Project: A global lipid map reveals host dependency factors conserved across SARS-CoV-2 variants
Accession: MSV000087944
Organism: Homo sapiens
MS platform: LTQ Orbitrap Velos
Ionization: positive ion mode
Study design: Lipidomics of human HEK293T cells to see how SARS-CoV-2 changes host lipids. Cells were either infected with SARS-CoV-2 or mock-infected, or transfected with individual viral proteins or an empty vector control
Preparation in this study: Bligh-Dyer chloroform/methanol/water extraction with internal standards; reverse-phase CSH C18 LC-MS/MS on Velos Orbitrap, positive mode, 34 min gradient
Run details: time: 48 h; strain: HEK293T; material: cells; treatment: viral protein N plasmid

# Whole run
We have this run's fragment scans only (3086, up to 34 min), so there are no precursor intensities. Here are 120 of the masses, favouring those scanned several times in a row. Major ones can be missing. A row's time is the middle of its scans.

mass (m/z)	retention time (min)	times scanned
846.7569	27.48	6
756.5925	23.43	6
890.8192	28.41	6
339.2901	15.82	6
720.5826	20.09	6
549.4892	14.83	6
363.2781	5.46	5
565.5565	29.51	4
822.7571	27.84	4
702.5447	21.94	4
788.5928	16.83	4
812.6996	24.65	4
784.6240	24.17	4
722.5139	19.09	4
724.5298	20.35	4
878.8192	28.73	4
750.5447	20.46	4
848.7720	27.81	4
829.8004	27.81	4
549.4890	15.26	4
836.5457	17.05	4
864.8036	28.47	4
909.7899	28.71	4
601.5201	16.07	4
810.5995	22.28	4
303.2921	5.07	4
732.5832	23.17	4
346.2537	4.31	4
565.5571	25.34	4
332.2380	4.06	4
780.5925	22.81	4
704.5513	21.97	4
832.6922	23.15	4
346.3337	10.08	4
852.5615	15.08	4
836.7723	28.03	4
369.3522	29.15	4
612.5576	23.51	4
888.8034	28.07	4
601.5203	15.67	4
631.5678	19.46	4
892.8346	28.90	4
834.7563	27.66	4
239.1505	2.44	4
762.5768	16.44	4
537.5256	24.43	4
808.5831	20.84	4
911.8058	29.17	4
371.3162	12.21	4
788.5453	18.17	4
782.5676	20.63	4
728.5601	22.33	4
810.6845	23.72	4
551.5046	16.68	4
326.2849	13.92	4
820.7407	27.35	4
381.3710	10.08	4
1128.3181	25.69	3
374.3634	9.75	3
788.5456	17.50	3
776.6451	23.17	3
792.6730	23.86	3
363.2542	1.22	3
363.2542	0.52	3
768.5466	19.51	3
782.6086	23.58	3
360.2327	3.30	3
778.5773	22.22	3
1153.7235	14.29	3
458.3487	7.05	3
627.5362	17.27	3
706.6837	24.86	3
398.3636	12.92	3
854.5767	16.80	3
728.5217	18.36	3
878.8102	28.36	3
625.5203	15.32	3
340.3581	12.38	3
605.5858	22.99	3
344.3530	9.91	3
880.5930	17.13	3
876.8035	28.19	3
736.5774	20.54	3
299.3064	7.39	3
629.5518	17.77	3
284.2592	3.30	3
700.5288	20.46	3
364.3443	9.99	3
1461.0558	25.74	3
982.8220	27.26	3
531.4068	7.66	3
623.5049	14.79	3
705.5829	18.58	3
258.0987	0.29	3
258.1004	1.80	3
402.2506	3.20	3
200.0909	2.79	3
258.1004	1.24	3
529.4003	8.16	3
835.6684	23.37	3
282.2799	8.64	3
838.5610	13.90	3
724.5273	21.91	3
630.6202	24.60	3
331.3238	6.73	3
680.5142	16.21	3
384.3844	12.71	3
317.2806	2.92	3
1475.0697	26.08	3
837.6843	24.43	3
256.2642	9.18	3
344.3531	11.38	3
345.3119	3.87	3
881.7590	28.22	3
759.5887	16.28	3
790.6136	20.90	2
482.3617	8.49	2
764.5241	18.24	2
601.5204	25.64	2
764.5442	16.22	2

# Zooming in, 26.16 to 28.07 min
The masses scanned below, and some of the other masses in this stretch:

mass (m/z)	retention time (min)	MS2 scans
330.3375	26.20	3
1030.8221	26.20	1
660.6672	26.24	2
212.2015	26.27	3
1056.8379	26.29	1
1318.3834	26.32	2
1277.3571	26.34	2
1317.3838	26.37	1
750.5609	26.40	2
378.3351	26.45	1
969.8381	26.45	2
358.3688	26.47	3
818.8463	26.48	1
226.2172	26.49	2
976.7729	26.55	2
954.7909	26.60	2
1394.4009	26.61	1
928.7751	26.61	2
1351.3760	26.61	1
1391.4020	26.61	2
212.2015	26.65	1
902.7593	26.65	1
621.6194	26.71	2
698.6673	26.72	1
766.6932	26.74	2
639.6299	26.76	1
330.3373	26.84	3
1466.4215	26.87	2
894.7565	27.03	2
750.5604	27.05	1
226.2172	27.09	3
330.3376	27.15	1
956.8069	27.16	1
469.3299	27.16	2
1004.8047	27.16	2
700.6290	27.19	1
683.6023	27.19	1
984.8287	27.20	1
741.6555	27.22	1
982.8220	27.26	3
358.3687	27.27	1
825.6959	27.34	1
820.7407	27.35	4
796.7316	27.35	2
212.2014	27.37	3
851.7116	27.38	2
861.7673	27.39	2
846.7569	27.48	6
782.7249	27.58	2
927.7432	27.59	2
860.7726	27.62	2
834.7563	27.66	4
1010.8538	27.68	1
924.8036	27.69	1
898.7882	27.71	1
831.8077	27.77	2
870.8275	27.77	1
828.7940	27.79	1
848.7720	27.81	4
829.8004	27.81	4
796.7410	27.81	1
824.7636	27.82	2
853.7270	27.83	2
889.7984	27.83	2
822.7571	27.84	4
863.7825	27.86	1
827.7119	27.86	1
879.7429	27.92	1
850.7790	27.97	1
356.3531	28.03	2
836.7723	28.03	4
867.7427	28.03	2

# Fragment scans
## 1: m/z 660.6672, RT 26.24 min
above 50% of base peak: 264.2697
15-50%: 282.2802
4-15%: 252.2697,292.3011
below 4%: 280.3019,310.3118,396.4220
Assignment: Cer 18:1;O2/26:0, C44H87NO3, [M+H-H2O]+; ceramide by its class-specific fragments. Double-bond positions are not determined.
Peaks: 252.2697 = C17H34N+; 264.2697 = C18H34N+; 282.2802 = C18H36NO+; 292.3011 = C20H38N+

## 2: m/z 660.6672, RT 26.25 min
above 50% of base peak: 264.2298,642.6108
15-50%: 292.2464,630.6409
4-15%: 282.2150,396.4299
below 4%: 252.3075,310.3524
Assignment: Ion formula C44H86NO2+; adduct and structure open. This scan alone may not settle the call. Some main peaks are unassigned, so the spectrum may be mixed.

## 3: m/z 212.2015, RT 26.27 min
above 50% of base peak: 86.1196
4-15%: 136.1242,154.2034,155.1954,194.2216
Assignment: Tentative composition C13H26NO+. Some main peaks are unassigned, so the spectrum may be mixed.

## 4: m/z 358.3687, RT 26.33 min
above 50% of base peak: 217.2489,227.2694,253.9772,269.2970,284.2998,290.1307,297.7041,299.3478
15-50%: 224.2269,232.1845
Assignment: Tentative composition C22H48NO2+.

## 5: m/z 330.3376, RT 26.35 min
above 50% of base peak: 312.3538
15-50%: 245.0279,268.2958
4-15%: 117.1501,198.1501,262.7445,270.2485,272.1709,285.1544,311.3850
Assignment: Tentative composition C20H44NO2+. Some main peaks are unassigned, so the spectrum may be mixed.

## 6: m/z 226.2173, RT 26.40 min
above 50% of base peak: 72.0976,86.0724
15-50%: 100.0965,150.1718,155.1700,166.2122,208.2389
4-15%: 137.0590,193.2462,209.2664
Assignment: Tentative composition C14H28NO+. This scan alone may not settle the call. Some main peaks are unassigned, so the spectrum may be mixed.

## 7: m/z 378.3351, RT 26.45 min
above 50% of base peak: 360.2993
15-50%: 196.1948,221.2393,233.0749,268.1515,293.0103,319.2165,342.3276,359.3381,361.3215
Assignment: Tentative composition C22H45NNaO2+. Another ion of the same compound would help confirm this. Some main peaks are unassigned, so the spectrum may be mixed.

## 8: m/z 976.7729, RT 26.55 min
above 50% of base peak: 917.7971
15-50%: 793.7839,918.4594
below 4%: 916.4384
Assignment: Tentative composition C56H108NNaO8P+. This scan alone may not settle the call.

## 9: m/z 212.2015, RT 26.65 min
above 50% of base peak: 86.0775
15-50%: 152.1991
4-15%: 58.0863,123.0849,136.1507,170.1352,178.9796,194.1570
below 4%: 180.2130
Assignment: Tentative composition C13H26NO+. Some main peaks are unassigned, so the spectrum may be mixed.

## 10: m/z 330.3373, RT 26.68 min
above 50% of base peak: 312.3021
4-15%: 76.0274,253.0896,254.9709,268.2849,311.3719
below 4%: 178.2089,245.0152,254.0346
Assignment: Ion formula C20H44NO2+; adduct and structure open.
Candidates for C20H40O2 [M+NH4]+, with the chance of each: eicosanoate, CCCCCCCCCCCCCCCCCCCC(=O)O, p=49%; ethyl stearate, CCCCCCCCCCCCCCCCCC(=O)OCC, p=7%; Decyl decanoate, CCCCCCCCCCOC(=O)CCCCCCCCC, p=4%; none of these, p=40%

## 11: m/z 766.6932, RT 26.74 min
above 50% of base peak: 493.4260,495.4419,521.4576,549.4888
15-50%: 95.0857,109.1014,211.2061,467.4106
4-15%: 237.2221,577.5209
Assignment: [M+NH4]+ of TG 44:1, C47H88O6 (rule-based lipid annotation).
Peaks: 95.0857 = C7H11+; 109.1014 = C8H13+; 211.2061 = C14H27O+; 237.2221 = C16H29O+; 467.4106 = C29H55O4+; 493.4260 = C31H57O4+; 495.4419 = C31H59O4+; 521.4576 = C33H61O4+; 549.4888 = C35H65O4+; 577.5209 = C37H69O4+

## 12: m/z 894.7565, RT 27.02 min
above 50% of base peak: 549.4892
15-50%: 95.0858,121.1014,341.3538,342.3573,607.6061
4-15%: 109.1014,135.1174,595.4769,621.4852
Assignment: Level 3: TG 54:7 | C57H96O6 | [M+NH4]+.
Peaks: 95.0858 = C7H11+; 109.1014 = C8H13+; 121.1014 = C9H13+; 135.1174 = C10H15+; 549.4892 = C35H65O4+

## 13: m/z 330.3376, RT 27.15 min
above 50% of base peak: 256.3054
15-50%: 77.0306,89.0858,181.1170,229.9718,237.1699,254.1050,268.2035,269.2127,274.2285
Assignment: Tentative composition C20H44NO2+. Some main peaks are unassigned, so the spectrum may be mixed.

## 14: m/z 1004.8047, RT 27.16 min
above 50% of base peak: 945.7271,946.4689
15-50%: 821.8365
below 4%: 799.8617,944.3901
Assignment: Ion formula C58H112NNaO8P+; adduct and structure open. This scan alone may not settle the call.

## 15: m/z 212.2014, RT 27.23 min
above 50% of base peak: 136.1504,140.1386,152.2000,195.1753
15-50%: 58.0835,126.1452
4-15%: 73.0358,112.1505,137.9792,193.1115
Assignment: Tentative composition C13H26NO+. Some main peaks are unassigned, so the spectrum may be mixed.

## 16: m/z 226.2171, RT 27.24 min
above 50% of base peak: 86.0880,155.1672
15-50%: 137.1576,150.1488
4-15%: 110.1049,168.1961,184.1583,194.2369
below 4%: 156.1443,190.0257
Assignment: Tentative composition C14H28NO+. This scan alone may not settle the call. Some main peaks are unassigned, so the spectrum may be mixed.

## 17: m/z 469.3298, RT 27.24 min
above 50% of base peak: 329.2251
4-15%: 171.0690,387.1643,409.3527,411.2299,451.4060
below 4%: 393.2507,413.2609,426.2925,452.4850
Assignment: Tentative composition C28H46NaO4+. This scan alone may not settle the call.

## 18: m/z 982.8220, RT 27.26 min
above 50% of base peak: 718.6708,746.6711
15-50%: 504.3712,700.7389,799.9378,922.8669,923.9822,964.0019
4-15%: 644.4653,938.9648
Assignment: A weak lead: PC 50:2, C58H112NO8P, [M+H]+. Another ion of the same compound would help confirm this.
Peaks: 504.3712 = C30H50NO5+; 644.4653 = C35H67NO7P+; 718.6708 = C46H88NO4+; 746.6711 = C48H91O3P+•

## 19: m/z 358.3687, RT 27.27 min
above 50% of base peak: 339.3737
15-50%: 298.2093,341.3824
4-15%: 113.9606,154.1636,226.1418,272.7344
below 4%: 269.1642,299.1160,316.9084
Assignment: Tentative composition C22H48NO2+.

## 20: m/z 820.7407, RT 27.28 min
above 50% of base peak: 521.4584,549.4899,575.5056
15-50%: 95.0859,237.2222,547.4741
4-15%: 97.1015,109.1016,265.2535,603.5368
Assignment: [M+NH4]+ of TG 48:2, C51H94O6 (rule-based lipid annotation). Only the total of carbons and double bonds is known.
Peaks: 95.0859 = C7H11+; 97.1015 = C7H13+; 109.1016 = C8H13+; 237.2222 = C16H29O+; 265.2535 = C18H33O+; 521.4584 = C33H61O4+; 547.4741 = C35H63O4+; 549.4899 = C35H65O4+; 575.5056 = C37H67O4+; 603.5368 = C39H71O4+

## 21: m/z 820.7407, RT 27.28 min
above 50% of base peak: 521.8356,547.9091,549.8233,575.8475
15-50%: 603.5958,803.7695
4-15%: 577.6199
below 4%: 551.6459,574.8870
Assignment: Tentative composition C51H98NO6+. Some main peaks are unassigned, so the spectrum may be mixed.

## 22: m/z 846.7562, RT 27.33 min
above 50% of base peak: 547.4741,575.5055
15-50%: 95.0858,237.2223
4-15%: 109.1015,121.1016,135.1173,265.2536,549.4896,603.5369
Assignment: triacylglycerol; TG 50:3; C53H96O6; [M+NH4]+.
Peaks: 95.0858 = C7H11+; 109.1015 = C8H13+; 121.1016 = C9H13+; 135.1173 = C10H15+; 237.2223 = C16H29O+; 265.2536 = C18H33O+; 547.4741 = C35H63O4+; 549.4896 = C35H65O4+; 575.5055 = C37H67O4+; 603.5369 = C39H71O4+

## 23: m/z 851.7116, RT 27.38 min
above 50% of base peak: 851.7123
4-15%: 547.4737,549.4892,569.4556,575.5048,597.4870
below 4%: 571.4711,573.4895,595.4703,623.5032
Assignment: Likely formula C53H96O6 ([M+Na]+, ion C53H96NaO6+). Likely class: Glycerolipids.
Peaks: 547.4737 = C35H63O4+; 549.4892 = C35H65O4+; 569.4556 = C35H62NaO4+; 571.4711 = C35H64NaO4+; 573.4895 = C37H65O4+; 595.4703 = C37H64NaO4+; 597.4870 = C37H66NaO4+; 623.5032 = C39H68NaO4+; 851.7123 = precursor

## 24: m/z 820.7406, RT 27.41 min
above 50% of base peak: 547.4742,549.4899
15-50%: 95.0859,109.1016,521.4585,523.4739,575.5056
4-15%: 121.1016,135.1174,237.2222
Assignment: triacylglycerol; TG 48:2; C51H94O6; [M+NH4]+.
Peaks: 95.0859 = C7H11+; 109.1016 = C8H13+; 121.1016 = C9H13+; 135.1174 = C10H15+; 237.2222 = C16H29O+; 521.4585 = C33H61O4+; 523.4739 = C33H63O4+; 547.4742 = C35H63O4+; 549.4899 = C35H65O4+; 575.5056 = C37H67O4+

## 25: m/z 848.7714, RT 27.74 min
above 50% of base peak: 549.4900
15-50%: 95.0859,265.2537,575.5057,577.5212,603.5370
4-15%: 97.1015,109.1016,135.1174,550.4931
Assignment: Level 3: TG 50:2 | C53H98O6 | [M+NH4]+.
Peaks: 95.0859 = C7H11+; 97.1015 = C7H13+; 109.1016 = C8H13+; 135.1174 = C10H15+; 265.2537 = C18H33O+; 549.4900 = C35H65O4+; 575.5057 = C37H67O4+; 577.5212 = C37H69O4+; 603.5370 = C39H71O4+

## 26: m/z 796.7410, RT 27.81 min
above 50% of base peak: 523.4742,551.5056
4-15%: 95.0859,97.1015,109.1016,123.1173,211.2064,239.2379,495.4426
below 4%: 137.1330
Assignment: [M+NH4]+ of TG 46:0, C49H94O6 (rule-based lipid annotation).
Peaks: 95.0859 = C7H11+; 97.1015 = C7H13+; 109.1016 = C8H13+; 123.1173 = C9H15+; 211.2064 = C14H27O+; 239.2379 = C16H31O+; 495.4426 = C31H59O4+; 523.4742 = C33H63O4+; 551.5056 = C35H67O4+

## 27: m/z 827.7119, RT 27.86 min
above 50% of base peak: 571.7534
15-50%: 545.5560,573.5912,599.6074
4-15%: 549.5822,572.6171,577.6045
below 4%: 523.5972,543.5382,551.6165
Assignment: Tentative composition C51H96NaO6+. This scan alone may not settle the call. Some main peaks are unassigned, so the spectrum may be mixed.

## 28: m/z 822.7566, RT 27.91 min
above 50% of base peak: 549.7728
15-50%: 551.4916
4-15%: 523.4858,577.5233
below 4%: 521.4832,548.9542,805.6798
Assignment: Tentative composition C51H100NO6+. Some main peaks are unassigned, so the spectrum may be mixed.

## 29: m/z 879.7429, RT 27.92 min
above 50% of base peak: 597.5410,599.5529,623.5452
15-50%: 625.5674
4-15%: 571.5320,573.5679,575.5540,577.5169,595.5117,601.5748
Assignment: Tentative composition C55H100NaO6+. This scan alone may not settle the call.

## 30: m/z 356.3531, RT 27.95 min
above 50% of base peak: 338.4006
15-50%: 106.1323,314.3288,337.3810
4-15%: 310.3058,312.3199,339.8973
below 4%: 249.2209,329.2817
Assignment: Ion formula C22H46NO2+; adduct and structure open. Some main peaks are unassigned, so the spectrum may be mixed.

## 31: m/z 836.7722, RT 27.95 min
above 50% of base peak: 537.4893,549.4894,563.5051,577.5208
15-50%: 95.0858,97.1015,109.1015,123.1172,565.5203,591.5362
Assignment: Lipid: TG 49:1 (C52H98O6, [M+NH4]+).
Peaks: 95.0858 = C7H11+; 97.1015 = C7H13+; 109.1015 = C8H13+; 123.1172 = C9H15+; 537.4893 = C34H65O4+; 549.4894 = C35H65O4+; 563.5051 = C36H67O4+; 565.5203 = C36H69O4+; 577.5208 = C37H69O4+; 591.5362 = C38H71O4+

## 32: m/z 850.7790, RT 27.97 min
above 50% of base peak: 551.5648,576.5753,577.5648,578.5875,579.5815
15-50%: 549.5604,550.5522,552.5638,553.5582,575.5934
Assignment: Ion formula C53H102NO6+; adduct and structure open. What was isolated is the M+2 isotope of that ion.

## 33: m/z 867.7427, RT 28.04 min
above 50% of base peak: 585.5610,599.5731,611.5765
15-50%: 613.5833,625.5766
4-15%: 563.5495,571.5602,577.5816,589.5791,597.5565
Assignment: Likely formula C54H100O6 ([M+Na]+, ion C54H100NaO6+). This scan alone may not settle the call.
Peaks: 625.5766 = C39H77O5+

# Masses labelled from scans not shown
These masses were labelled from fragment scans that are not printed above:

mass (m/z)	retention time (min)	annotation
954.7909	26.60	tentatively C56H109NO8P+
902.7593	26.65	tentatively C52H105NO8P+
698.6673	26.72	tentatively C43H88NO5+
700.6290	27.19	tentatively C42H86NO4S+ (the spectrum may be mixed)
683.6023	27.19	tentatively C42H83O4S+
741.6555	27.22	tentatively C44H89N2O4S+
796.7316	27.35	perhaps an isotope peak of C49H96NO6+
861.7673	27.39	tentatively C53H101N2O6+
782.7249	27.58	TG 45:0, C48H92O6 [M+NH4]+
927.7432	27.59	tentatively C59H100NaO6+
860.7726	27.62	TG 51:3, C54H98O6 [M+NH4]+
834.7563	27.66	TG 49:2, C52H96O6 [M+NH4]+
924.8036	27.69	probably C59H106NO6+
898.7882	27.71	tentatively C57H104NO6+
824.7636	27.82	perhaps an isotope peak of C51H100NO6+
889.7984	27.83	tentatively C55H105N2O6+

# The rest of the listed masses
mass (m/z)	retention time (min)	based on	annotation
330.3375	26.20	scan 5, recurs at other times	tentatively C20H44NO2+ (the spectrum may be mixed) (perhaps background, or a peak's tail)
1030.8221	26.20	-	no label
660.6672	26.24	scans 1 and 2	Cer 18:1;O2/26:0, C44H87NO3 [M+H-H2O]+
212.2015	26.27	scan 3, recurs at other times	tentatively C13H26NO+ (the spectrum may be mixed) (perhaps background, or a peak's tail)
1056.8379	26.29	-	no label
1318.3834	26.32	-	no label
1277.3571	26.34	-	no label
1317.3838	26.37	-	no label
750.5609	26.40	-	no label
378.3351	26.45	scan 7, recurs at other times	tentatively C22H45NNaO2+ (the spectrum may be mixed) (perhaps background, or a peak's tail)
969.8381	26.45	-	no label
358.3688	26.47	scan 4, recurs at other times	tentatively C22H48NO2+ (perhaps background, or a peak's tail)
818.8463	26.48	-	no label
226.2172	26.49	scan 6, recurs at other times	tentatively C14H28NO+ (the spectrum may be mixed) (perhaps background, or a peak's tail)
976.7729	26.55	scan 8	tentatively C56H108NNaO8P+
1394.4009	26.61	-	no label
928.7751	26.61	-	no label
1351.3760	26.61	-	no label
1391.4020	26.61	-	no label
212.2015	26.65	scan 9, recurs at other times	tentatively C13H26NO+ (the spectrum may be mixed) (perhaps background, or a peak's tail)
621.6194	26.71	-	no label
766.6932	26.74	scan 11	TG 44:1, C47H88O6 [M+NH4]+
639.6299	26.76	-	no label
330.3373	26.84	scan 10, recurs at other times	C20H44NO2+ (perhaps background, or a peak's tail)
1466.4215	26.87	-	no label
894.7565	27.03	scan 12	TG 54:7, C57H96O6 [M+NH4]+
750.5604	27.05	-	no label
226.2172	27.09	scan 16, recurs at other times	tentatively C14H28NO+ (the spectrum may be mixed) (perhaps background, or a peak's tail)
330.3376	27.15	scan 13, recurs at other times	tentatively C20H44NO2+ (the spectrum may be mixed) (perhaps background, or a peak's tail)
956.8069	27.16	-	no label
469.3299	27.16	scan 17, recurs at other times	tentatively C28H46NaO4+ (perhaps background, or a peak's tail)
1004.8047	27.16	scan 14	probably C58H112NNaO8P+
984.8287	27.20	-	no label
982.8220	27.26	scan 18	tentatively PC 50:2, C58H112NO8P [M+H]+
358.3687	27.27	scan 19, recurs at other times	tentatively C22H48NO2+ (perhaps background, or a peak's tail)
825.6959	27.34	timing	probably [M+Na]+ of the molecule that gives 820.7407 (TG 48:2)
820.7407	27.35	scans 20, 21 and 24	TG 48:2, C51H94O6 [M+NH4]+
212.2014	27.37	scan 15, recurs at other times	tentatively C13H26NO+ (the spectrum may be mixed) (perhaps background, or a peak's tail)
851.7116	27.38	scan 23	probably C53H96O6 [M+Na]+
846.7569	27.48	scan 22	TG 50:3, C53H96O6 [M+NH4]+
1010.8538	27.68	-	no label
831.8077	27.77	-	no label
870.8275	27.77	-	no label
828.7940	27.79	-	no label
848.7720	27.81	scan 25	TG 50:2, C53H98O6 [M+NH4]+
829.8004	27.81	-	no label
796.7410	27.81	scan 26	TG 46:0, C49H94O6 [M+NH4]+
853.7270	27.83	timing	probably [M+Na]+ of the molecule that gives 848.7720 (TG 50:2)
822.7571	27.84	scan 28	tentatively C51H100NO6+ (the spectrum may be mixed)
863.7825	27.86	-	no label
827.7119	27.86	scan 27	tentatively C51H96NaO6+ (the spectrum may be mixed)
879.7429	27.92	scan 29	tentatively C55H100NaO6+
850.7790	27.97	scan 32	perhaps an isotope peak of C53H102NO6+
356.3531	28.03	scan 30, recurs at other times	probably C22H46NO2+ (the spectrum may be mixed) (perhaps background, or a peak's tail)
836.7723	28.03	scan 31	TG 49:1, C52H98O6 [M+NH4]+
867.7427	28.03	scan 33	probably C54H100O6 [M+Na]+

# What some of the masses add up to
- At 27.35 min, 2 masses probably come from one molecule, TG 48:2 (C51H94O6): 820.7407 [M+NH4]+ and 825.6959 [M+Na]+.
- At 27.81 min, 2 masses probably come from one molecule, TG 50:2 (C53H98O6): 848.7720 [M+NH4]+ and 853.7270 [M+Na]+.